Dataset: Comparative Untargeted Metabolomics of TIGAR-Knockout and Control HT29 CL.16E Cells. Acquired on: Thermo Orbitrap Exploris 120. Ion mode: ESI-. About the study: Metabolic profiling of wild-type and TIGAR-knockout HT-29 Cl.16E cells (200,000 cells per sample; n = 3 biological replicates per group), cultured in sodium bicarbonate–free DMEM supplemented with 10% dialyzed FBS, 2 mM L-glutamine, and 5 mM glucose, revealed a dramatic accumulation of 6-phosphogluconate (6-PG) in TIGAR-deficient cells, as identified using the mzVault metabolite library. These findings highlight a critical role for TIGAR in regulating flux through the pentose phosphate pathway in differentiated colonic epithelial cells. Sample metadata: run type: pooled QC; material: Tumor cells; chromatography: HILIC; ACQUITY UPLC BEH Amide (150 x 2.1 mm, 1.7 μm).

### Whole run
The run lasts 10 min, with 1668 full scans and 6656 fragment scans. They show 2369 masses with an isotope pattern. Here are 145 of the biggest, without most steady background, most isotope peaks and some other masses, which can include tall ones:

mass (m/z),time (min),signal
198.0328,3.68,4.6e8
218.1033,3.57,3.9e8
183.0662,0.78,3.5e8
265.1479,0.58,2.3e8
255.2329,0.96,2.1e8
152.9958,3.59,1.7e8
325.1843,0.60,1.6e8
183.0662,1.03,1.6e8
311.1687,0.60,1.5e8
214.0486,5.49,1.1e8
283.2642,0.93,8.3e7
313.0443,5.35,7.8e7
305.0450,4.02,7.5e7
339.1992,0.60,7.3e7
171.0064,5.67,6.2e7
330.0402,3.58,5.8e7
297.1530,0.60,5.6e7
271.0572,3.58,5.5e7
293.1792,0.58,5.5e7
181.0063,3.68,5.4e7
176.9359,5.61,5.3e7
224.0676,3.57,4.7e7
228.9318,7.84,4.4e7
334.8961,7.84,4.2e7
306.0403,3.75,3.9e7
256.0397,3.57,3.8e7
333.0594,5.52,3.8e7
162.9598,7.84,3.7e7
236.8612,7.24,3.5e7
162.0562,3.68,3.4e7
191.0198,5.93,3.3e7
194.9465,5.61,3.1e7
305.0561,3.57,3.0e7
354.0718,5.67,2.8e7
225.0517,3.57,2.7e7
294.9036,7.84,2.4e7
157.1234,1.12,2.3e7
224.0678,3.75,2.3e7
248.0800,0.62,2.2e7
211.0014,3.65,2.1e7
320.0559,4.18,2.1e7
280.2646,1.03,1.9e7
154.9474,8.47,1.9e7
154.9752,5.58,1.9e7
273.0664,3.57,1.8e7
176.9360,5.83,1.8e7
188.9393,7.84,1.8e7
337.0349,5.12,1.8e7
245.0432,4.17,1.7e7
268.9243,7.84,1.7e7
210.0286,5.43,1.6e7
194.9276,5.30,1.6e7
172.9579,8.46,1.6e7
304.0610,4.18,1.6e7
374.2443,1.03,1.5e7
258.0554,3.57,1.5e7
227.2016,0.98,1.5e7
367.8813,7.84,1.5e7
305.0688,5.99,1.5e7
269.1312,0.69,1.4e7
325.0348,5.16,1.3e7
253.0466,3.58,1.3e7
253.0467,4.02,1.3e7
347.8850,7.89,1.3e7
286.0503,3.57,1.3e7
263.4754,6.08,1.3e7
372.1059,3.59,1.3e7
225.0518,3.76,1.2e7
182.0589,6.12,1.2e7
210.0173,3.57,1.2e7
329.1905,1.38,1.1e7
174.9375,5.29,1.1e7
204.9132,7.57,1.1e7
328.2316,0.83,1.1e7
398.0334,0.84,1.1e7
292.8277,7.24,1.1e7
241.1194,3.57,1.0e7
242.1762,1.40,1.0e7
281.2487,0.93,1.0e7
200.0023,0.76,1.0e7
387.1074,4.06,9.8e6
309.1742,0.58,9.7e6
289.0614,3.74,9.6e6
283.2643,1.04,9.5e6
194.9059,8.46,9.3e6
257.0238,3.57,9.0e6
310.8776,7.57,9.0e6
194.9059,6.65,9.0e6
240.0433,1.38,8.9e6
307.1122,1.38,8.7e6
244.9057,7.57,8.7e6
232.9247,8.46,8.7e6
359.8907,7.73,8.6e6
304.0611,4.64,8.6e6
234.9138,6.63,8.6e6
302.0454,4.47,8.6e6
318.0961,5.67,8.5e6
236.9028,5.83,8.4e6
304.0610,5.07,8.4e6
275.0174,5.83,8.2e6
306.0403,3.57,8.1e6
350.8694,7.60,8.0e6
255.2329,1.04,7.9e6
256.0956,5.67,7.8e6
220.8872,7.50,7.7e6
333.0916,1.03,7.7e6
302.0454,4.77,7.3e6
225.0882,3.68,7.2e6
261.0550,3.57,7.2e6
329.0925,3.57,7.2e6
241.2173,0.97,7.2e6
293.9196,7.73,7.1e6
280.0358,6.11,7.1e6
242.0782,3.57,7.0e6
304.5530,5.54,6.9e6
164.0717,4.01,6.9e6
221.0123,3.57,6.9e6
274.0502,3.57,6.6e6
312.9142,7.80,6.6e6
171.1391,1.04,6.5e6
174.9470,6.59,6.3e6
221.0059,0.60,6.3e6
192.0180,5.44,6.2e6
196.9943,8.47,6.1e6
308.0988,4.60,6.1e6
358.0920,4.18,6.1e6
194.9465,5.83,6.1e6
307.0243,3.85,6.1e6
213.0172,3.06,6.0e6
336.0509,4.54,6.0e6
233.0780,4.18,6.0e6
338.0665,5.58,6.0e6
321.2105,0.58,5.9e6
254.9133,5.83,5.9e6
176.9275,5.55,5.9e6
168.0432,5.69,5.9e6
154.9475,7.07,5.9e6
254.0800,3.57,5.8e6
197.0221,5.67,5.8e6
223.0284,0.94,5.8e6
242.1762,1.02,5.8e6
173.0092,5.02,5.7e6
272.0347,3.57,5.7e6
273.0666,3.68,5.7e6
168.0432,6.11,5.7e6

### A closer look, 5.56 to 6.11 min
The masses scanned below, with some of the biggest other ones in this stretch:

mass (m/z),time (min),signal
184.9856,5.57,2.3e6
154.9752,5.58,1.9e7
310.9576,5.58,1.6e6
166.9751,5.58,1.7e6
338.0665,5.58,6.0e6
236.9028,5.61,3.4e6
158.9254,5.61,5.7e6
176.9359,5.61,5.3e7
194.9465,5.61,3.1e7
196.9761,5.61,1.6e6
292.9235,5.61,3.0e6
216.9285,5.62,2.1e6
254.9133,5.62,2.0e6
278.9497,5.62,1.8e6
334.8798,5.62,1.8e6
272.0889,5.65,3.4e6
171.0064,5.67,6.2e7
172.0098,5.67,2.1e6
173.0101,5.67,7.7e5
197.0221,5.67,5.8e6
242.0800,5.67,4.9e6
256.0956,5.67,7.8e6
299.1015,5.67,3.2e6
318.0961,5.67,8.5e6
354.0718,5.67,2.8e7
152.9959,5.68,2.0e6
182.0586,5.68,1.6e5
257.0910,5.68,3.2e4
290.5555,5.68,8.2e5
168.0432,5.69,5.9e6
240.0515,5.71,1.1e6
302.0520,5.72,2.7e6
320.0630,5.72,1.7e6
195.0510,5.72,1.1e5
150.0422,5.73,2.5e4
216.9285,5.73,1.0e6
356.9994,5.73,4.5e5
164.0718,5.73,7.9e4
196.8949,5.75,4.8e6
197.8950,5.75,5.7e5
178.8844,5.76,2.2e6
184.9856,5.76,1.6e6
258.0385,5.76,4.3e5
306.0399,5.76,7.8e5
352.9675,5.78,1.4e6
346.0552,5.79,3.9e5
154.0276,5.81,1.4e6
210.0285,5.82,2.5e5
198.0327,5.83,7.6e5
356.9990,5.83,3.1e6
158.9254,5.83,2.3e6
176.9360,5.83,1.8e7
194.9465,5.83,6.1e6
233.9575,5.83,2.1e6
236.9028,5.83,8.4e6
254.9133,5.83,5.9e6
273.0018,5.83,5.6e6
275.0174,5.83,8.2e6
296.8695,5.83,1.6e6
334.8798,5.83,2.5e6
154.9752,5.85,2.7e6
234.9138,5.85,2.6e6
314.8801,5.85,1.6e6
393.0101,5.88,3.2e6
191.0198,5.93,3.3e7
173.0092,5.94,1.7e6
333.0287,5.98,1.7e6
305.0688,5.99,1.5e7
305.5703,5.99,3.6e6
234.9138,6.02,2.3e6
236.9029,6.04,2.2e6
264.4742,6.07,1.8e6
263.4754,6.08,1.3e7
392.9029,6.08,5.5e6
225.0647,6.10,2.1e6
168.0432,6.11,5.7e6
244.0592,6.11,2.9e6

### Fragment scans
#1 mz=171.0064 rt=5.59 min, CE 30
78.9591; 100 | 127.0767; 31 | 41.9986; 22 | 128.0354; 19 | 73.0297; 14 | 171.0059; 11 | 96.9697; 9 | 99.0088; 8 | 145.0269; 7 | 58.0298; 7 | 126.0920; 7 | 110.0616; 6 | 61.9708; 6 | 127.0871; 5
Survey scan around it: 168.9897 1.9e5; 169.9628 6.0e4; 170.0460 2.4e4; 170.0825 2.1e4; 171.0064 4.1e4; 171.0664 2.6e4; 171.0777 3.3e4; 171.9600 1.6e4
Composition C3H8O6P-; not identified further. May be an in-source fragment.
Assigned peaks: m/z 73.0297 C3H5O2- | m/z 78.9591 O3P- | m/z 96.9697 H2O4P- | m/z 171.0059 C3H8O6P- (precursor)

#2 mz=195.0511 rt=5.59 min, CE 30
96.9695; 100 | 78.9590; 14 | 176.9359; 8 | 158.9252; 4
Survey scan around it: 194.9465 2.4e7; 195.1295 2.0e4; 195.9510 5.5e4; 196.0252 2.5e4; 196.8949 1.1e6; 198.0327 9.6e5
Ion formula probably C6H11O7-. Much of the strong signal is not assigned to this ion. The spectrum may be mixed.

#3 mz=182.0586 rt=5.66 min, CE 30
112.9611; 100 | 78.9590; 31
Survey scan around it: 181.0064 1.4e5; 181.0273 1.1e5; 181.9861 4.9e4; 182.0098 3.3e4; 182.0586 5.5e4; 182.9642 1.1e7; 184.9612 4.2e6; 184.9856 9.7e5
Ion formula probably C5H13NO4P-. This ion alone may not settle the call. Much of the strong signal is not assigned to this ion. The spectrum may be mixed.

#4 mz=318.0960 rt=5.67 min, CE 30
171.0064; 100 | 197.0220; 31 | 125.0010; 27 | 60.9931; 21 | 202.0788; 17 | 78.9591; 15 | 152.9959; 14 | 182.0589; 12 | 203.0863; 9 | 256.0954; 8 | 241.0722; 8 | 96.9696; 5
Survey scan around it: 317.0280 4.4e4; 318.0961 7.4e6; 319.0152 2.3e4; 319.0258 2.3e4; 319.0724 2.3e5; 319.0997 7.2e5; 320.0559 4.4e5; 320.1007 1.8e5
Formula candidates: C9H21NO9P- 0.85. Assuming C9H21NO9P-: peaks explained: 256.0954 C8H19NO6P-, 197.0220 C5H10O6P-, 182.0589 C5H13NO4P-, 171.0064 C3H8O6P-, 152.9959 C3H6O5P-, 125.0010 C2H6O4P-, 96.9696 H2O4P-, 78.9591 O3P-, 60.9931 CHO3-. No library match.

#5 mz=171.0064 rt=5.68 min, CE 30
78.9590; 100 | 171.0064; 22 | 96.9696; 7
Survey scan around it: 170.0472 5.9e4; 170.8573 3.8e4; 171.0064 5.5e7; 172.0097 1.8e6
Composition C3H8O6P-; not identified further. May be an in-source fragment.
Assigned peaks: m/z 78.9590 O3P- | m/z 96.9696 H2O4P- | m/z 171.0064 C3H8O6P- (precursor)

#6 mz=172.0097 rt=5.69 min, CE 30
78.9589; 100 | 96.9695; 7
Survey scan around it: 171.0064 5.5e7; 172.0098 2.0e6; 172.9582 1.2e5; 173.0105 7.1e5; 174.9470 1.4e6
Likely formula C3H9O6P ([M-H]-, ion C3H8O6P-). What was isolated is the M+1 isotope of that ion.

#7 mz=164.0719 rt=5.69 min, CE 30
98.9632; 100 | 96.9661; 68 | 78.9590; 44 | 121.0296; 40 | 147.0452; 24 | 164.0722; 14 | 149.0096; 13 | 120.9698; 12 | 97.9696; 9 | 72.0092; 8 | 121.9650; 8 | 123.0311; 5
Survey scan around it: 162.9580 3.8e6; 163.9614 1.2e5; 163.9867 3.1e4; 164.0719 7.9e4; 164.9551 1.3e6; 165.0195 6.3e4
Composition C9H10NO2-; not identified further. The spectrum may be mixed.

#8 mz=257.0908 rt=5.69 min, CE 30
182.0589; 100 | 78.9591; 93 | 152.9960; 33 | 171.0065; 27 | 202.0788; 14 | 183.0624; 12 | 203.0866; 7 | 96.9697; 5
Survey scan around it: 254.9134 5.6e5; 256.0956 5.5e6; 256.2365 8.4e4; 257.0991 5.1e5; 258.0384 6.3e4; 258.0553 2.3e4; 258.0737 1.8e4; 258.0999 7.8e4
Ion formula probably C7H18N2O6P-. The spectrum may be mixed.
Assigned peaks: m/z 78.9591 O3P- | m/z 96.9697 H2O4P- | m/z 152.9960 C3H6O5P- | m/z 171.0065 C3H8O6P- | m/z 182.0589 C5H13NO4P-

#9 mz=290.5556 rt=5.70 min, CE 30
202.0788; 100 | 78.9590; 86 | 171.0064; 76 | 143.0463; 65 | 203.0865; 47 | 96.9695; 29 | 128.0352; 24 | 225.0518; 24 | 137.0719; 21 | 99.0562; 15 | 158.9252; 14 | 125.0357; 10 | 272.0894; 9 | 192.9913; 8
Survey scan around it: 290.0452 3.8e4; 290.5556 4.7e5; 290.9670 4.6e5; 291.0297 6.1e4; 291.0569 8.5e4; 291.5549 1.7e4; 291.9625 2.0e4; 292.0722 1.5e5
Reads as multiply charged ion. This ion alone may not settle the call. The spectrum may be mixed.

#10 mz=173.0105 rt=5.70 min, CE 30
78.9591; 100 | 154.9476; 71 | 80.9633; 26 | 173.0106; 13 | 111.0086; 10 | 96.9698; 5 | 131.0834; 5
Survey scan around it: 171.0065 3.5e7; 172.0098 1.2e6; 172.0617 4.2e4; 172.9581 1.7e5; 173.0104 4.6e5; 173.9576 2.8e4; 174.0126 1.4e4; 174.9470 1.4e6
Reads as inorganic or metal-containing ion.

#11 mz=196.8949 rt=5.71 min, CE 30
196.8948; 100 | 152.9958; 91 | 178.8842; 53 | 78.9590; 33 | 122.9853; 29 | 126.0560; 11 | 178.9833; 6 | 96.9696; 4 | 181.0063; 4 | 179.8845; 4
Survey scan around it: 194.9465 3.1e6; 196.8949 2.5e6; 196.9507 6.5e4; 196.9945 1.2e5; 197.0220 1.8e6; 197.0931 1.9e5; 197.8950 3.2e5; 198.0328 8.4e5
Precursor loses H2O to 178.8842. No formula scored well. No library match.

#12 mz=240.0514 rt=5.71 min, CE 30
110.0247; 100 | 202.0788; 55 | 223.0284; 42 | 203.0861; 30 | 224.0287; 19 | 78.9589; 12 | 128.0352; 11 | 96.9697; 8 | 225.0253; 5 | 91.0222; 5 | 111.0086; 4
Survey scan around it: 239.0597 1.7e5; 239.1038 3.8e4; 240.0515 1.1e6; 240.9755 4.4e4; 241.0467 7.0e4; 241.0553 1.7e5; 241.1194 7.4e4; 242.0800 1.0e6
Ion formula probably C10H10NO6-.

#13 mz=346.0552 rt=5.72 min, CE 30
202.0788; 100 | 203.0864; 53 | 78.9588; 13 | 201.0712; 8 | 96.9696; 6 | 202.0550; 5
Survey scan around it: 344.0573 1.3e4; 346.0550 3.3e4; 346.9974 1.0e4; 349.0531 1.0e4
Ion formula probably C10H13N5O7P-. Much of the strong signal is not assigned to this ion.

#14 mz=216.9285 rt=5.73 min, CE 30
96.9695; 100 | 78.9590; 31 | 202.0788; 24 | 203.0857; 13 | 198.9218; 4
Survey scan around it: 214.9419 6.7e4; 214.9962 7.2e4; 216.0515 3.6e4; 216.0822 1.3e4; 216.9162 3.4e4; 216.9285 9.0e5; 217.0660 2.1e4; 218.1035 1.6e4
Reads as inorganic or metal-containing ion.

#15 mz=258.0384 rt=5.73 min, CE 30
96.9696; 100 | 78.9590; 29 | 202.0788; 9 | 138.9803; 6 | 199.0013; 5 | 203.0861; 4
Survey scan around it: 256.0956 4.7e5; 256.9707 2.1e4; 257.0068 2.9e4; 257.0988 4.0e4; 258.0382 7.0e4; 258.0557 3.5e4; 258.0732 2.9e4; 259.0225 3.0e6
No formula scored well. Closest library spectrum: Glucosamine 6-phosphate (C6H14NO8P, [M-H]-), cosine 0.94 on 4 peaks; too weak to name it. The spectrum may be mixed.

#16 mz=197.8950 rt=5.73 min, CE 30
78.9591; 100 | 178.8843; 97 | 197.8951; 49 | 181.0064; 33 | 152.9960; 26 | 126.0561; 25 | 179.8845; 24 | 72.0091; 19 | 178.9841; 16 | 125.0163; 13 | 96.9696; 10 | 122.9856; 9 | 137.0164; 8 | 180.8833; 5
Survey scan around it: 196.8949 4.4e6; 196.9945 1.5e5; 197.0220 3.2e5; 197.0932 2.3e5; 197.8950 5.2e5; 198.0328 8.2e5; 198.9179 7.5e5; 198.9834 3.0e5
No formula scored well. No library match. The spectrum may be mixed.

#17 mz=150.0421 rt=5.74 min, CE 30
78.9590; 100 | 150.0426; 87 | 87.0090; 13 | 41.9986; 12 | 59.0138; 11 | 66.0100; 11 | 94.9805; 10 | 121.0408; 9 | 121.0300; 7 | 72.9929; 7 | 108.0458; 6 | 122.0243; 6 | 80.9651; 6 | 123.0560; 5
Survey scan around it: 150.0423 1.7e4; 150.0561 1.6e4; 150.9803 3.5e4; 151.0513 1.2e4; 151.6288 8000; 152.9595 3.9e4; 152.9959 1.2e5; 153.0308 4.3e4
Likely formula C5H5N5O ([M-H]-, ion C5H4N5O-).

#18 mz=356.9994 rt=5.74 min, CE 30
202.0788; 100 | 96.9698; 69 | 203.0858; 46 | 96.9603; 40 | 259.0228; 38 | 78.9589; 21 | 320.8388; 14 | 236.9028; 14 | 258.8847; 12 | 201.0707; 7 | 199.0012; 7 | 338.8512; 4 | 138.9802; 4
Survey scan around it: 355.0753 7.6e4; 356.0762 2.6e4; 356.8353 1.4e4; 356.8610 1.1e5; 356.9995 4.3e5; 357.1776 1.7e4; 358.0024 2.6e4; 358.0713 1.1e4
Composition C6H15O13P2-; not identified further. This scan alone may not settle the call. Much of the strong signal is not assigned to this ion.

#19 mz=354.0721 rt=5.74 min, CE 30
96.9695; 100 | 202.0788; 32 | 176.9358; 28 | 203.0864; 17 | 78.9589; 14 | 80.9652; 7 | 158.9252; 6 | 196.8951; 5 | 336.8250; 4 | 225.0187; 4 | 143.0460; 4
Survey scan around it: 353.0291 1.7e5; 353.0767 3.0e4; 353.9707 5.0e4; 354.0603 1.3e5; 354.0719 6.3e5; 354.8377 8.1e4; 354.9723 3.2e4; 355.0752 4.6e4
Formula candidates: C17H15ClF2NO3- 0.16. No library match.

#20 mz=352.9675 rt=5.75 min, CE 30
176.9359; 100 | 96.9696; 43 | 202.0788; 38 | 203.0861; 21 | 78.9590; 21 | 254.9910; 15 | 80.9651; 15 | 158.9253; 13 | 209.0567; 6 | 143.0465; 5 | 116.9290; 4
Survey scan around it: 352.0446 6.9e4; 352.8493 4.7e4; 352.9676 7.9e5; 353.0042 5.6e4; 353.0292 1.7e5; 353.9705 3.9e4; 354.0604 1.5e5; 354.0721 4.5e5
Precursor loses H3PO4 to 254.9910, C6H8O6 to 176.9359. No formula scored well. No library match.

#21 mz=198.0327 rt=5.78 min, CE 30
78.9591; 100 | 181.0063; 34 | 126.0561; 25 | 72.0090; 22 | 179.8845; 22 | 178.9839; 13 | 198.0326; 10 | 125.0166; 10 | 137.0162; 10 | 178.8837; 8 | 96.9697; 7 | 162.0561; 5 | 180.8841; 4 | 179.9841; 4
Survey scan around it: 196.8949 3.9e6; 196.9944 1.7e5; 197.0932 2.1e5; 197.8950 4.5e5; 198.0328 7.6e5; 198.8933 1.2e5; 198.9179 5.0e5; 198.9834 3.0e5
[M-H]- of C9H10ClNO2; best candidate, uncertain: 2-Chloro-phenylalanine, NC(Cc1ccccc1Cl)C(=O)O.
Ranked candidates for C9H10ClNO2 [M-H]-: 2-Chloro-phenylalanine, NC(Cc1ccccc1Cl)C(=O)O 0.66 | 3-chloro-phenylalanine, NC(Cc1cccc(Cl)c1)C(=O)O 0.04 | Fenclonine, NC(Cc1ccc(Cl)cc1)C(=O)O 0.04 | not listed 0.26
Assigned peaks: m/z 72.0090 C2H2NO2- | m/z 78.9591 CClO2- | m/z 125.0166 C7H6Cl- | m/z 126.0561 C6H8NO2- | m/z 137.0162 C8H6Cl- | m/z 162.0561 C9H8NO2- | m/z 181.0063 C9H6ClO2- | m/z 198.0326 C9H9ClNO2- (precursor)

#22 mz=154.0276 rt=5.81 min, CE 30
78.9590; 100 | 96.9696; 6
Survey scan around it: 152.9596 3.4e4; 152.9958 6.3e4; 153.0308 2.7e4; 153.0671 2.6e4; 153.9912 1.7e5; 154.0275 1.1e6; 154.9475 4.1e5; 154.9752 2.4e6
Likely formula C3H10NO4P ([M-H]-, ion C3H9NO4P-). This scan alone may not settle the call.
Assigned peaks: m/z 78.9590 O3P- | m/z 96.9696 H2O4P-

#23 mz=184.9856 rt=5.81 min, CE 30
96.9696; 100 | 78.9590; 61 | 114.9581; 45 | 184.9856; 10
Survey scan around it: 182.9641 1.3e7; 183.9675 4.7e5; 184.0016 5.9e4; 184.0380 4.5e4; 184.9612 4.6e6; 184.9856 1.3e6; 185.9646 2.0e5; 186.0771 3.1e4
Likely formula C3H7O7P ([M-H]-, ion C3H6O7P-).
Ranked candidates for C3H7O7P [M-H]-: 3-phosphoglyceric acid, O=C(O)C(O)COP(=O)(O)O 0.25 | 2-phosphoglyceric acid, O=C(O)C(CO)OP(=O)(O)O 0.22 | phosphono 2,3-dihydroxypropanoate, O=C(OP(=O)(O)O)C(O)CO 0.07 | not listed 0.46
Assigned peaks: m/z 78.9590 O3P- | m/z 96.9696 H2O4P- | m/z 184.9856 C3H6O7P- (precursor)

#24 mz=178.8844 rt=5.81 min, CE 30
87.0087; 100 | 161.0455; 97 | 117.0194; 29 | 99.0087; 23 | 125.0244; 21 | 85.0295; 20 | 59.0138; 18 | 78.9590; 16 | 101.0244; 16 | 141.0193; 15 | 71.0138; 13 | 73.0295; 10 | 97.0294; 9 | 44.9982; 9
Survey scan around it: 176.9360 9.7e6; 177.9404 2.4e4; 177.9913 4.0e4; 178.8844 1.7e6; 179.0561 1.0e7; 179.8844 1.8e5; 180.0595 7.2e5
No formula scored well. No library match. The spectrum may be mixed.

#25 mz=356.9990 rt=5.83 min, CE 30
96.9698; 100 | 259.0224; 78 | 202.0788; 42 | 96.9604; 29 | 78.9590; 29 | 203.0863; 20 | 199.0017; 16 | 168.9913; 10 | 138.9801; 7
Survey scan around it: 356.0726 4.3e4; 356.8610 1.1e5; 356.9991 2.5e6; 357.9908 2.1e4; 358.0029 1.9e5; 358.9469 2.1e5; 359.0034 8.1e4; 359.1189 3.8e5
Composition C6H15O13P2-; not identified further.
Assigned peaks: m/z 78.9590 O3P- | m/z 96.9698 H2O4P- | m/z 138.9801 C2H4O5P- | m/z 168.9913 C3H6O6P- | m/z 199.0017 C4H8O7P- | m/z 259.0224 C6H12O9P-

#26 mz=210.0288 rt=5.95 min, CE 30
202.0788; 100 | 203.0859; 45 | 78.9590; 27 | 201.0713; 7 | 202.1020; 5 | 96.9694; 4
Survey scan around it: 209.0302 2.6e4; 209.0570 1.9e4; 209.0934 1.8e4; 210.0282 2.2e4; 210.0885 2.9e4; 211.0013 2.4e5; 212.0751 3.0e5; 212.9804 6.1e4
Composition C4H9N3O5P-; not identified further. Much of the strong signal is not assigned to this ion. The spectrum may be mixed.

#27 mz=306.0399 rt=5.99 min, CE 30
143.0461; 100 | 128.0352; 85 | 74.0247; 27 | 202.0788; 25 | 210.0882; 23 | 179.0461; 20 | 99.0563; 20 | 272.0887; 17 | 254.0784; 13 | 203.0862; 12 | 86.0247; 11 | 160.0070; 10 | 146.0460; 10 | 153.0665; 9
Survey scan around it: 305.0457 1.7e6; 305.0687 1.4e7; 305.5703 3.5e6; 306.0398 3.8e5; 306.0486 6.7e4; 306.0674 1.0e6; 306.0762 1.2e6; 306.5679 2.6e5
Formula candidates: C9H12N3O7S- 0.53. Top candidate: [M-H]- of C9H13N3O7S. Assuming C9H12N3O7S-: assigned ions: 210.0882 C9H12N3O3-, 179.0461 C8H7N2O3-, 160.0070 C5H6NO3S-, 153.0665 C7H9N2O2-, 146.0460 C5H8NO4-, 143.0461 C5H7N2O3-, 128.0352 C5H6NO3-, 99.0563 C4H7N2O-, 86.0247 C3H4NO2-, 74.0247 C2H4NO2-. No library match. The spectrum may be mixed.

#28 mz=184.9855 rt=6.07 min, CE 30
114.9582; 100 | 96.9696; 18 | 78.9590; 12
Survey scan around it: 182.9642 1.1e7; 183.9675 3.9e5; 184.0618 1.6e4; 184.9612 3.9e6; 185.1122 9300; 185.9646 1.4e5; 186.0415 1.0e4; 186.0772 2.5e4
Ion formula probably C3H6O7P-. This ion alone may not settle the call. The spectrum may be mixed.

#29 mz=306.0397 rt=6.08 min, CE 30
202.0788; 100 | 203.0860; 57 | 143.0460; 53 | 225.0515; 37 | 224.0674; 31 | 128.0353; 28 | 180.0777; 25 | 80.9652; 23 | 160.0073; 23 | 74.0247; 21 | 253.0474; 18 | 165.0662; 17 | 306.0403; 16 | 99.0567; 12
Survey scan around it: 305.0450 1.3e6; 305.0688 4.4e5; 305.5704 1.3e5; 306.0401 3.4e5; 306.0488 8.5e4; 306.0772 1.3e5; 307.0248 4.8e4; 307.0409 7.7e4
By mass alone: 143.0460 C5H7N2O3-, 128.0353 C5H6NO3-, 99.0567 C4H7N2O-, 74.0247 C2H4NO2-. No formula scored well. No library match. The spectrum may be mixed.

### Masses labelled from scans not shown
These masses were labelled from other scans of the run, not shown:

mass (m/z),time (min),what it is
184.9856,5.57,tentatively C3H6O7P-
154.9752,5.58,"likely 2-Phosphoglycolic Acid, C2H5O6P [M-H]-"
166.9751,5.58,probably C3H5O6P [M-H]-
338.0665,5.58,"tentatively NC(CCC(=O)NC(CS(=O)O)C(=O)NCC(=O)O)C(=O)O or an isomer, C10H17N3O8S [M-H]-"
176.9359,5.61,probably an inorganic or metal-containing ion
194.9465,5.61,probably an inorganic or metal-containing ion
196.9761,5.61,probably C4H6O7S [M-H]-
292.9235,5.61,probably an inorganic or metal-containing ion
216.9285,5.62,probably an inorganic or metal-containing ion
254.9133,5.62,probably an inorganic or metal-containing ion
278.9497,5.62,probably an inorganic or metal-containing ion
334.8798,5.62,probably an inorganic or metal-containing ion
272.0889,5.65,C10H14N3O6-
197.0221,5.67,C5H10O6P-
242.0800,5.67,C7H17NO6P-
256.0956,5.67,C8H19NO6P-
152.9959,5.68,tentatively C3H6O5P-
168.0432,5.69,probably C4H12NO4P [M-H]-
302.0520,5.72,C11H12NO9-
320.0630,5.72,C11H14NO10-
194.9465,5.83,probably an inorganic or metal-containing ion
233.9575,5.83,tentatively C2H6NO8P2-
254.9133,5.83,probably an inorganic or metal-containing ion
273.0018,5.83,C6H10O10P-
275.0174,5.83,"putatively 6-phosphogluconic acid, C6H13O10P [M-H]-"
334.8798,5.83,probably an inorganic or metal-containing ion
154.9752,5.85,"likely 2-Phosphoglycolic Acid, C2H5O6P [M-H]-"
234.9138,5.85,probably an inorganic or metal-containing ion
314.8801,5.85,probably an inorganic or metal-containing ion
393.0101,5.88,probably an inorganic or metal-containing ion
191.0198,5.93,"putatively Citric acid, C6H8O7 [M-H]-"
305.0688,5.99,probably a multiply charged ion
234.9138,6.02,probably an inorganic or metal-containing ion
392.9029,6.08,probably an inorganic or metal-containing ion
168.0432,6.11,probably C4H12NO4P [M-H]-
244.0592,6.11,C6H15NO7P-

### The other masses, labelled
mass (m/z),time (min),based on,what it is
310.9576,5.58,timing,probably [2M-H]- of the molecule that gives 154.9752 (likely 2-Phosphoglycolic Acid)
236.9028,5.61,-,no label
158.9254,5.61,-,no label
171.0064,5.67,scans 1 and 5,C3H8O6P-
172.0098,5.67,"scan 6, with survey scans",probably an isotope peak of 171.0064
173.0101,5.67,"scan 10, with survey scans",probably an isotope peak of 171.0064
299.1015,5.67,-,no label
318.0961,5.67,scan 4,no label
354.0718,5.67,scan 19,no label
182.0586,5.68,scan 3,tentatively C5H13NO4P- (the spectrum may be mixed)
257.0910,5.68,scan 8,tentatively C7H18N2O6P- (the spectrum may be mixed)
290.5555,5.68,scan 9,probably a multiply charged ion
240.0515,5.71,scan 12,tentatively C10H10NO6-
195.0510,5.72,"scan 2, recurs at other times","tentatively C6H11O7- (the spectrum may be mixed) (perhaps background, or a peak's tail)"
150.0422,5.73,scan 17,probably C5H5N5O [M-H]-
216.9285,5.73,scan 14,probably an inorganic or metal-containing ion
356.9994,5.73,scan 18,probably C6H15O13P2- (the spectrum may be mixed)
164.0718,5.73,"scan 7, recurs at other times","probably C9H10NO2- (the spectrum may be mixed) (perhaps background, or a peak's tail)"
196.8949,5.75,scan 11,no label
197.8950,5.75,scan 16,no label
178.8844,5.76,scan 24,no label
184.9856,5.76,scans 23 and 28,probably C3H7O7P [M-H]-
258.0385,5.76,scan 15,no label
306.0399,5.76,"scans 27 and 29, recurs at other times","no label (perhaps background, or a peak's tail)"
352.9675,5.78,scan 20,no label
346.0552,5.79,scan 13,tentatively C10H13N5O7P- (the spectrum may be mixed)
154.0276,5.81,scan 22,probably C3H10NO4P [M-H]-
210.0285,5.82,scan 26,probably C4H9N3O5P- (the spectrum may be mixed)
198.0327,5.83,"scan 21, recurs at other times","tentatively 2-Chloro-phenylalanine, C9H10ClNO2 [M-H]-, often an added standard (perhaps background, or a peak's tail)"
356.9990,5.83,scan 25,C6H15O13P2-
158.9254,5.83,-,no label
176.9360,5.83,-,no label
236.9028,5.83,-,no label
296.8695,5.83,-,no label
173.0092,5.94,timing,probably [M-H-H2O]- of the molecule that gives 191.0198 (putatively Citric acid)
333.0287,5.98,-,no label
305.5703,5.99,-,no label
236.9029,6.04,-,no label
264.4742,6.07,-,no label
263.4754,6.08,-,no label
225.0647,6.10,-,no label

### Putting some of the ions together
- At 5.58 min, 2 masses probably come from one molecule, likely 2-Phosphoglycolic Acid (C2H5O6P): 154.9752 [M-H]- and 310.9576 [2M-H]-.
- At 5.93 min, 2 masses probably come from one molecule, putatively Citric acid (C6H8O7): 191.0198 [M-H]- and 173.0092 [M-H-H2O]-.